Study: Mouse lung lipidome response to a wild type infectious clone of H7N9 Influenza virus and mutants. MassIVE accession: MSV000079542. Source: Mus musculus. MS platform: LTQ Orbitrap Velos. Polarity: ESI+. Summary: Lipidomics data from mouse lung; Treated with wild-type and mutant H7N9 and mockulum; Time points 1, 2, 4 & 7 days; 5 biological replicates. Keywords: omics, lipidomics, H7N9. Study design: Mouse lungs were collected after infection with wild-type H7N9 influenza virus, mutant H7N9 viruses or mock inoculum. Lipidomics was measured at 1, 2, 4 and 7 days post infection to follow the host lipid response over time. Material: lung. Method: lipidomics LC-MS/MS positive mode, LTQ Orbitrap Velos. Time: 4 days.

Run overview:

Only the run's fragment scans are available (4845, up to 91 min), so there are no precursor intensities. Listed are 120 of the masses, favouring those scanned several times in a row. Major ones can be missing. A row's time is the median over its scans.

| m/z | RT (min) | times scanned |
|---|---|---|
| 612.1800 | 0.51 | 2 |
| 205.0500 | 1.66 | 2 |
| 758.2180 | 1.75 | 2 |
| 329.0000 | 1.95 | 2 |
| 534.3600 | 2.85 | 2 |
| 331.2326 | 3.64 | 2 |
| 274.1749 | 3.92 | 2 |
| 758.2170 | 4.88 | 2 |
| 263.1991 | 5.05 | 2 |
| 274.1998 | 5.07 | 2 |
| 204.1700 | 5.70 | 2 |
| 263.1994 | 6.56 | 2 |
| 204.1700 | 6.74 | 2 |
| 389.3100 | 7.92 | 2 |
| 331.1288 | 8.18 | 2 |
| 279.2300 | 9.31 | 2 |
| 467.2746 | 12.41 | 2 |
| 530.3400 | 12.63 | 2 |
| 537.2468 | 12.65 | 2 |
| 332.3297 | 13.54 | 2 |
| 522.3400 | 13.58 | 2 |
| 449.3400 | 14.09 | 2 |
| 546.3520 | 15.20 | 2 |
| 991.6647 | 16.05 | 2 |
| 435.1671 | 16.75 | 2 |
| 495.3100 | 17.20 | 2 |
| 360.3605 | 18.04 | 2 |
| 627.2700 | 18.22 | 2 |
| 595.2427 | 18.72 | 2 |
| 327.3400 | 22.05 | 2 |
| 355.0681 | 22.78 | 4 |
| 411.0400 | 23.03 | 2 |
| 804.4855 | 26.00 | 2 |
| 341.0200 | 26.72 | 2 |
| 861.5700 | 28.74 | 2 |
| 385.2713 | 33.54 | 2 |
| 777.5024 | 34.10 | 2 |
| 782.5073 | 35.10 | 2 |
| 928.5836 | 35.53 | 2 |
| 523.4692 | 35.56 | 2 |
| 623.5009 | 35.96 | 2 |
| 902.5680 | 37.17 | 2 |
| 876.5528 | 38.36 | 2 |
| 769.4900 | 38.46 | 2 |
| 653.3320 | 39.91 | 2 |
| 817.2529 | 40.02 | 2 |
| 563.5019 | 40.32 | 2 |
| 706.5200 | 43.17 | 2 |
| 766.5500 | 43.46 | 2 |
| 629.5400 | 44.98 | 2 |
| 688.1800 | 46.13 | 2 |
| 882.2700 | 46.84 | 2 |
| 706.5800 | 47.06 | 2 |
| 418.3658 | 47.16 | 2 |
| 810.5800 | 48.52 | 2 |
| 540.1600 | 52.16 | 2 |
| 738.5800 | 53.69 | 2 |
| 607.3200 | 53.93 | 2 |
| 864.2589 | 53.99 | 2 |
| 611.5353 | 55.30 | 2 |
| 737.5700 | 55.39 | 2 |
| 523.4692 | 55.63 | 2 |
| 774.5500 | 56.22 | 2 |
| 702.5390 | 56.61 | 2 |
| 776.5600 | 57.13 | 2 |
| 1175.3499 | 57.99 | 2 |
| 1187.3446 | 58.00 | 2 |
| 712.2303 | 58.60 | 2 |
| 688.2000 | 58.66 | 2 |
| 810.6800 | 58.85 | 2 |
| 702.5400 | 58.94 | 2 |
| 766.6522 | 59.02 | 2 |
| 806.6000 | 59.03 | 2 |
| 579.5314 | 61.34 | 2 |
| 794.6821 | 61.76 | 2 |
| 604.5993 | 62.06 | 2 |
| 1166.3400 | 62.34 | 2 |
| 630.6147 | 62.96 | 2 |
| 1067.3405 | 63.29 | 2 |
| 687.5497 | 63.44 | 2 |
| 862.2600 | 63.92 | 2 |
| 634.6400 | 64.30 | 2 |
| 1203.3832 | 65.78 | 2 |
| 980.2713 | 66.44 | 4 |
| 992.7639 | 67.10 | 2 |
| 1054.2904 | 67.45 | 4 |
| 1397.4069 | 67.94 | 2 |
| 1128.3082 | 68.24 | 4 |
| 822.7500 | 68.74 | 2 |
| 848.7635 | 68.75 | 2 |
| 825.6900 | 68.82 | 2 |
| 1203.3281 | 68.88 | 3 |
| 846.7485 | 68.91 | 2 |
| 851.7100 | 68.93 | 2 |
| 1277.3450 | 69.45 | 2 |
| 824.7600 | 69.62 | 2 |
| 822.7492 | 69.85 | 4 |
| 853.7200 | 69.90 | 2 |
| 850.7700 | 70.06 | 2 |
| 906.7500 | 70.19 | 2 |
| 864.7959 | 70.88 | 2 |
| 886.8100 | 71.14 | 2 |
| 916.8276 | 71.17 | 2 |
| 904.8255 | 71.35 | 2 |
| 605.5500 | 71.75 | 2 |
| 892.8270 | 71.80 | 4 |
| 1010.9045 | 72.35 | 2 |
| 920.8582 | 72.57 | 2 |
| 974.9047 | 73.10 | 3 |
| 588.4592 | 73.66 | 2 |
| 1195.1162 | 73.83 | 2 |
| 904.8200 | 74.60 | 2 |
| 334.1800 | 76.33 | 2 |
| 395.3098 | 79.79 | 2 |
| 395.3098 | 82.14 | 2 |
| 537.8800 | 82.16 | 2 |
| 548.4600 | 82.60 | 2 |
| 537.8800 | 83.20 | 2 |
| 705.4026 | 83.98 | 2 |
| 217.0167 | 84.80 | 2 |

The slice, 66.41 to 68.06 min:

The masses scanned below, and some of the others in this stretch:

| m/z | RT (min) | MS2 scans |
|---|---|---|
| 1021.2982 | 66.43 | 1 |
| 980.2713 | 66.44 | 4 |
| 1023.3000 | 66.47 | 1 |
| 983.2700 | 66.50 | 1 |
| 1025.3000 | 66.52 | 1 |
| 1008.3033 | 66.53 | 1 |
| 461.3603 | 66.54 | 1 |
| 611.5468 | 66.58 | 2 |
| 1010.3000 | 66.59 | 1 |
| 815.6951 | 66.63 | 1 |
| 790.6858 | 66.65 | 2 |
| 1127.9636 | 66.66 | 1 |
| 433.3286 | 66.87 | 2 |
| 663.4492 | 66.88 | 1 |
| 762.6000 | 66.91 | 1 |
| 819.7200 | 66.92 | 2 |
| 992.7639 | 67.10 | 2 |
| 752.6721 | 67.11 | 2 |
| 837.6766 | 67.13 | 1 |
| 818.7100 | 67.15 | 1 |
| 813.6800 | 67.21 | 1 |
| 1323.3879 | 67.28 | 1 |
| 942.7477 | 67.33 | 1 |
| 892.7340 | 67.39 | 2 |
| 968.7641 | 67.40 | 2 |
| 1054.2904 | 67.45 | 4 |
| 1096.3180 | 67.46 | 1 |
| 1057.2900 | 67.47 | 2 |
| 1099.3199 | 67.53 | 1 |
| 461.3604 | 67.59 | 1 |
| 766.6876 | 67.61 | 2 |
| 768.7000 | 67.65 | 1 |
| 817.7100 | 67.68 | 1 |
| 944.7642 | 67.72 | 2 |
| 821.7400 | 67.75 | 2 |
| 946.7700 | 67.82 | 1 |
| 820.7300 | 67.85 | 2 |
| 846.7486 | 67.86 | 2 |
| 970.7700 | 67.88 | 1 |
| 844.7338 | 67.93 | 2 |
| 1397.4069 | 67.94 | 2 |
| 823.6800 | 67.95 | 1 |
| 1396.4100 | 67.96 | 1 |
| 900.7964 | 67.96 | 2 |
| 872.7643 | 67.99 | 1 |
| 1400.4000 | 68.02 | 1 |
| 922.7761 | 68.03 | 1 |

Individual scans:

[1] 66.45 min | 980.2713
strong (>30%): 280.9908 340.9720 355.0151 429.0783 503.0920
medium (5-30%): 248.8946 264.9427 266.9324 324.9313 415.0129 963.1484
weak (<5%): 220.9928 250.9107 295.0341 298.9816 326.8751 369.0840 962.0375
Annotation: Reads as siloxane background ion. A better scan would help confirm this.

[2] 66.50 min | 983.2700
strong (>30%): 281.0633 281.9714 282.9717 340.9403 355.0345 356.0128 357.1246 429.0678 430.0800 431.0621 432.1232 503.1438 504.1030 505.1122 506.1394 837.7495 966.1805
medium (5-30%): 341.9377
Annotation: Reads as siloxane background ion. A better scan would help confirm this.

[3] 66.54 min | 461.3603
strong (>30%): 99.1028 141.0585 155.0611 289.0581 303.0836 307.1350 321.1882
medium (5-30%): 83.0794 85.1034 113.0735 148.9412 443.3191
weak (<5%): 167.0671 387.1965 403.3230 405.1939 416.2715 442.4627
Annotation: Composition C29H49O4+; not identified further. A better scan would help confirm this. Much of the strong signal is not assigned to this ion.

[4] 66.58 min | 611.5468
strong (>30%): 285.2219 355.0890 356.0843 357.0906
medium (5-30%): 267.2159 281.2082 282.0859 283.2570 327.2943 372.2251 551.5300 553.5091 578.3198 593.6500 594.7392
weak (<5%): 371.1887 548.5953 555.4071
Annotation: Reads as siloxane background ion. A better scan would help confirm this.

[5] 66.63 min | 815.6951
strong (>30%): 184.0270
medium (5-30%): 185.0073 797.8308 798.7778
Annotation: Likely the lipid SM 42:1;O2 (C47H95N2O6P, [M+H]+).

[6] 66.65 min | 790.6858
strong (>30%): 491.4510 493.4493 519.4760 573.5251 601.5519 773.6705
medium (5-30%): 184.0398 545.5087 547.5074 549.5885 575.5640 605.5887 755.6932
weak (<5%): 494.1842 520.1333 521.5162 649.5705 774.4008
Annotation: Composition C49H92NO6+; not identified further. A better scan would help confirm this.

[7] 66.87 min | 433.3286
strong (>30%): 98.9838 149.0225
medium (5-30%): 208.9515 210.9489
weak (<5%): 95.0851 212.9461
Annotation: Tentative composition C27H45O4+. Much of the strong signal is not assigned to this ion.

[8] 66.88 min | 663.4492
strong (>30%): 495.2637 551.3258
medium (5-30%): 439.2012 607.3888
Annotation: Neutral losses: C4H8 to 607.3888. Likely Tris(2,4-di-tert-butylphenyl)phosphate, CC(C)(C)c1ccc(OP(=O)(Oc2ccc(C(C)(C)C)cc2C(C)(C)C)Oc2ccc(C(C)(C)C)cc2C(C)(C)C)c(C(C)(C)C)c1 (C42H63O4P, [M+H]+).
Possible structures for C42H63O4P [M+H]+ (probability): Tris(2,4-di-tert-butylphenyl)phosphate, CC(C)(C)c1ccc(OP(=O)(Oc2ccc(C(C)(C)C)cc2C(C)(C)C)Oc2ccc(C(C)(C)C)cc2C(C)(C)C)c(C(C)(C)C)c1 (0.80); tris(3,5-ditert-butylphenyl) phosphate, CC(C)(C)c1cc(OP(=O)(Oc2cc(C(C)(C)C)cc(C(C)(C)C)c2)Oc2cc(C(C)(C)C)cc(C(C)(C)C)c2)cc(C(C)(C)C)c1 (0.04); something else (0.16)

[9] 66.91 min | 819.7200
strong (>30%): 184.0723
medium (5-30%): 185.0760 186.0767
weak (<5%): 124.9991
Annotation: Likely the lipid SM 42:0;O2 (C47H97N2O6P, [M+H]+). What was isolated is the M+2 isotope of that ion.

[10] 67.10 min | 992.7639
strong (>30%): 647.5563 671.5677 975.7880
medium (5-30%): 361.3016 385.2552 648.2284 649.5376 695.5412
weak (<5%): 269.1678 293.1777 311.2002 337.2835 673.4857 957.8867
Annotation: Tentative composition C65H102NO6+. A better scan would help confirm this.

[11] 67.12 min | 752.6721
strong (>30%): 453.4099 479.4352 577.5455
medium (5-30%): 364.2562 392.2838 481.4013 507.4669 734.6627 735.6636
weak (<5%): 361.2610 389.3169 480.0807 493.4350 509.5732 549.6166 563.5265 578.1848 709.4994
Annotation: Composition C46H90NO6+; not identified further. A better scan would help confirm this.

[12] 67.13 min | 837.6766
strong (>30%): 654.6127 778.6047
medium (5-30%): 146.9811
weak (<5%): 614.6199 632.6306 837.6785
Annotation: Neutral losses: C3H9N to 778.6047. Likely the lipid SM 42:1;O2 (C47H95N2O6P, [M+Na]+).

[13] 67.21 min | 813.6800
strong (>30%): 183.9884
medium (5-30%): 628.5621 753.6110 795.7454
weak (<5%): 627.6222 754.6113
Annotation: Tentative composition C47H94N2O6P+. A better scan would help confirm this.

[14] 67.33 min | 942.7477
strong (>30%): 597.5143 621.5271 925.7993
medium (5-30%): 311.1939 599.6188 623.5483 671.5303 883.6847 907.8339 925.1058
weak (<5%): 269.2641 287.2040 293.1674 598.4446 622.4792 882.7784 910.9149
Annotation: Tentative composition C61H100NO6+.

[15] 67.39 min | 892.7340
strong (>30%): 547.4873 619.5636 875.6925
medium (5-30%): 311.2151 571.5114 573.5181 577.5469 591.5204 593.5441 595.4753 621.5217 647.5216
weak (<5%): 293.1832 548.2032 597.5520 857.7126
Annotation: Composition C57H98NO6+; not identified further.

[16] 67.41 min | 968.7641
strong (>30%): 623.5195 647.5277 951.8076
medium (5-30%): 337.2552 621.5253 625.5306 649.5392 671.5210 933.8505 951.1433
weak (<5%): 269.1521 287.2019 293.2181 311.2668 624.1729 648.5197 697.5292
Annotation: Tentative composition C63H102NO6+.

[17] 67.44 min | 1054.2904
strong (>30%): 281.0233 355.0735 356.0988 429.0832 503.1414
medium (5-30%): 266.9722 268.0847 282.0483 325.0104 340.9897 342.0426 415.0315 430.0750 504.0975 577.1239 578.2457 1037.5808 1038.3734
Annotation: Reads as siloxane background ion. A better scan would help confirm this.

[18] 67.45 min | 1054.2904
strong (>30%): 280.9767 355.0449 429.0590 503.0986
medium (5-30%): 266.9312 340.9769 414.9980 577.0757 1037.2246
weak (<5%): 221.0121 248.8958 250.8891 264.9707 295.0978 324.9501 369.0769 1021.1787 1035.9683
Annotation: Reads as siloxane background ion. A better scan would help confirm this.

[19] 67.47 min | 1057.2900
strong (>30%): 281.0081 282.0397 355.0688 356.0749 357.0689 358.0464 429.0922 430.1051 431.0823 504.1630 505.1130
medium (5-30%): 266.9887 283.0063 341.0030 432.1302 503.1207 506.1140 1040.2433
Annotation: Reads as siloxane background ion. A better scan would help confirm this.

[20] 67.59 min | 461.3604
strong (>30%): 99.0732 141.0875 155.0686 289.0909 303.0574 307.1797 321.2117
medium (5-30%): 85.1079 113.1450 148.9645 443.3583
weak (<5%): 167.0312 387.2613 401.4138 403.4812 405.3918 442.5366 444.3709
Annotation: Tentative composition C29H49O4+. A better scan would help confirm this. Much of the strong signal is not assigned to this ion.

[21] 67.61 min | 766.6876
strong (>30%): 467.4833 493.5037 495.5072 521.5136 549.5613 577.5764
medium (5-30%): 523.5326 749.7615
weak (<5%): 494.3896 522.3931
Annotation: Composition C47H92NO6+; not identified further. A better scan would help confirm this.

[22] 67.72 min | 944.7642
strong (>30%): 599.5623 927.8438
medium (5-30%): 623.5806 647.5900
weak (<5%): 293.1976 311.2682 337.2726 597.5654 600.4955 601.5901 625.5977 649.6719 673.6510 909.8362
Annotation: Tentative composition C61H102NO6+. A better scan would help confirm this.

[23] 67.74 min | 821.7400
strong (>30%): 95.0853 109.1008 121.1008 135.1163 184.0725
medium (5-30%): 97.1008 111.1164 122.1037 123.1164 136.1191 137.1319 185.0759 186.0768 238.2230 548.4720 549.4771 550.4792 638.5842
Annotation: Small ions: 135.1163 C10H15+, 123.1164 C9H15+, 121.1008 C9H13+, 109.1008 C8H13+, 95.0853 C7H11+. No formula scored well. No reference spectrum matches.

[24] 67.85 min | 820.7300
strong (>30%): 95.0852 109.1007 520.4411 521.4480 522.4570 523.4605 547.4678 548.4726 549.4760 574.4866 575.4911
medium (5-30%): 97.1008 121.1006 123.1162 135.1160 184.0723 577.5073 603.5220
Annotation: Tentative composition C51H98NO6+. A better scan would help confirm this.

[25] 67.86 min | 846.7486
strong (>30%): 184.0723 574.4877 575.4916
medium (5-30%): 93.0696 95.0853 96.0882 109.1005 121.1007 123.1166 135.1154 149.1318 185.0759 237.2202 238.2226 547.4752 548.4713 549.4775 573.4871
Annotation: Small ions: 149.1318 C11H17+, 123.1166 C9H15+, 121.1007 C9H13+, 109.1005 C8H13+, 95.0853 C7H11+. No formula scored well. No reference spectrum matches.

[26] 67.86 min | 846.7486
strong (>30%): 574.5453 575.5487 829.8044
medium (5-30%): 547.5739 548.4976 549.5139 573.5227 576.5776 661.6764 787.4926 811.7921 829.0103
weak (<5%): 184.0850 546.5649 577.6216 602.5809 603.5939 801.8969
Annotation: Tentative composition C53H100NO6+.

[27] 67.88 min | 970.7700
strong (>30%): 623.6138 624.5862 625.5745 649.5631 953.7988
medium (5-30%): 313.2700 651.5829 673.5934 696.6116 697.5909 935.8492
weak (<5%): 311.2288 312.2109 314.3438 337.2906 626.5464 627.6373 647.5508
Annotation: Composition C63H102NO6+; not identified further. What was isolated is the M+2 isotope of that ion.

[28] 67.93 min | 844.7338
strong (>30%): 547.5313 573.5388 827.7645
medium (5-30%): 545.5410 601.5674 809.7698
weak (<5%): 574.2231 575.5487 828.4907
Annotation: Composition C53H98NO6+; not identified further. A better scan would help confirm this. Much of the strong signal is not assigned to this ion.

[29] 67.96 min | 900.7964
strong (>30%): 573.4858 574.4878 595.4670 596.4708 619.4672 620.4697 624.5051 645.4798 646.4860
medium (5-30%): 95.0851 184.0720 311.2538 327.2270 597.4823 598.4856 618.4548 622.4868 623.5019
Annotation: Tentative composition C57H106NO6+.

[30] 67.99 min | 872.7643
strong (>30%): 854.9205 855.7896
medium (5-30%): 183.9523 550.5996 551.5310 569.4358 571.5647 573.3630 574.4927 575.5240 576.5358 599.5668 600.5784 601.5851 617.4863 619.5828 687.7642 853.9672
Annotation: Tentative composition C55H102NO6+.

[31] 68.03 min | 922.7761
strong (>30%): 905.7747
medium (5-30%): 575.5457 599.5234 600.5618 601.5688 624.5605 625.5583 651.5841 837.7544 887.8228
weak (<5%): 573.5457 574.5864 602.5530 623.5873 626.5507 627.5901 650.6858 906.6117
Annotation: Tentative composition C59H104NO6+. A better scan would help confirm this.

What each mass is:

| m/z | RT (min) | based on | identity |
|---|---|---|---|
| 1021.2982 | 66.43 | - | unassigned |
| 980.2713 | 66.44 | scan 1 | probably a siloxane background ion |
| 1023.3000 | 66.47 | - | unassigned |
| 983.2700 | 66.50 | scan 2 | probably a siloxane background ion |
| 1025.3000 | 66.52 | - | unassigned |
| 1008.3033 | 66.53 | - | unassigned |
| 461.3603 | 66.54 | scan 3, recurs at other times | probably C29H49O4+ (the spectrum may be mixed) (perhaps background, or a peak's tail) |
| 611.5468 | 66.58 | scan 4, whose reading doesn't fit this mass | unassigned |
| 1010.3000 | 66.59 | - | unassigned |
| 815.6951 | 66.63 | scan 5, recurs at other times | likely SM 42:1;O2, C47H95N2O6P [M+H]+ (perhaps background, or a peak's tail) |
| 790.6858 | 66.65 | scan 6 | probably C49H92NO6+ |
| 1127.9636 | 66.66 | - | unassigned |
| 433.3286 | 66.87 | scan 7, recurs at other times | tentatively C27H45O4+ (the spectrum may be mixed) (perhaps background, or a peak's tail) |
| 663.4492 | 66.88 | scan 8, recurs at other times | likely Tris(2,4-di-tert-butylphenyl)phosphate, C42H63O4P [M+H]+, usually a lab contaminant (perhaps background, or a peak's tail) |
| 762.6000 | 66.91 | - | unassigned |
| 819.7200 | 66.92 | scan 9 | perhaps an isotope peak of C47H98N2O6P+ |
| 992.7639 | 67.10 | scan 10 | tentatively C65H102NO6+ |
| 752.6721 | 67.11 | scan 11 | probably C46H90NO6+ |
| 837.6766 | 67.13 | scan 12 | likely SM 42:1;O2, C47H95N2O6P [M+Na]+ |
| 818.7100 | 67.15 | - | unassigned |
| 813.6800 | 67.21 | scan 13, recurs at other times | tentatively C47H94N2O6P+ (perhaps background, or a peak's tail) |
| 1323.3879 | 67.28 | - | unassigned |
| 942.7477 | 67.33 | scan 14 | tentatively C61H100NO6+ |
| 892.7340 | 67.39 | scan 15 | probably C57H98NO6+ |
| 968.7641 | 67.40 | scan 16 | tentatively C63H102NO6+ |
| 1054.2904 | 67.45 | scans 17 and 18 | probably a siloxane background ion |
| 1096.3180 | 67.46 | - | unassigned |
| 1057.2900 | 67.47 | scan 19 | probably a siloxane background ion |
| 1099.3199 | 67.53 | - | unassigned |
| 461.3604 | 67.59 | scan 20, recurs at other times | tentatively C29H49O4+ (the spectrum may be mixed) (perhaps background, or a peak's tail) |
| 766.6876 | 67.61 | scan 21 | probably C47H92NO6+ |
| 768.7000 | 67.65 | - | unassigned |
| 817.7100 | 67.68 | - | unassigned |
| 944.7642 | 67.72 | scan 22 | tentatively C61H102NO6+ |
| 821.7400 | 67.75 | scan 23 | unassigned |
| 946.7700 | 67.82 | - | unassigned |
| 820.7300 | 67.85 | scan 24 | tentatively C51H98NO6+ |
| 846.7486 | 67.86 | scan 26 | tentatively C53H100NO6+ |
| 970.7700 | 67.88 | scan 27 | perhaps an isotope peak of C63H102NO6+ |
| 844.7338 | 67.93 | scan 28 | probably C53H98NO6+ (the spectrum may be mixed) |
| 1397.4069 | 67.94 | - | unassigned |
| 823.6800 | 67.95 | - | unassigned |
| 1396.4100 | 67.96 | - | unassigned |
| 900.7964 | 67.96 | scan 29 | tentatively C57H106NO6+ |
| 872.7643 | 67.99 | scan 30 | tentatively C55H102NO6+ |
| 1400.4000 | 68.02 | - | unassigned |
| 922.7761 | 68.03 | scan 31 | tentatively C59H104NO6+ |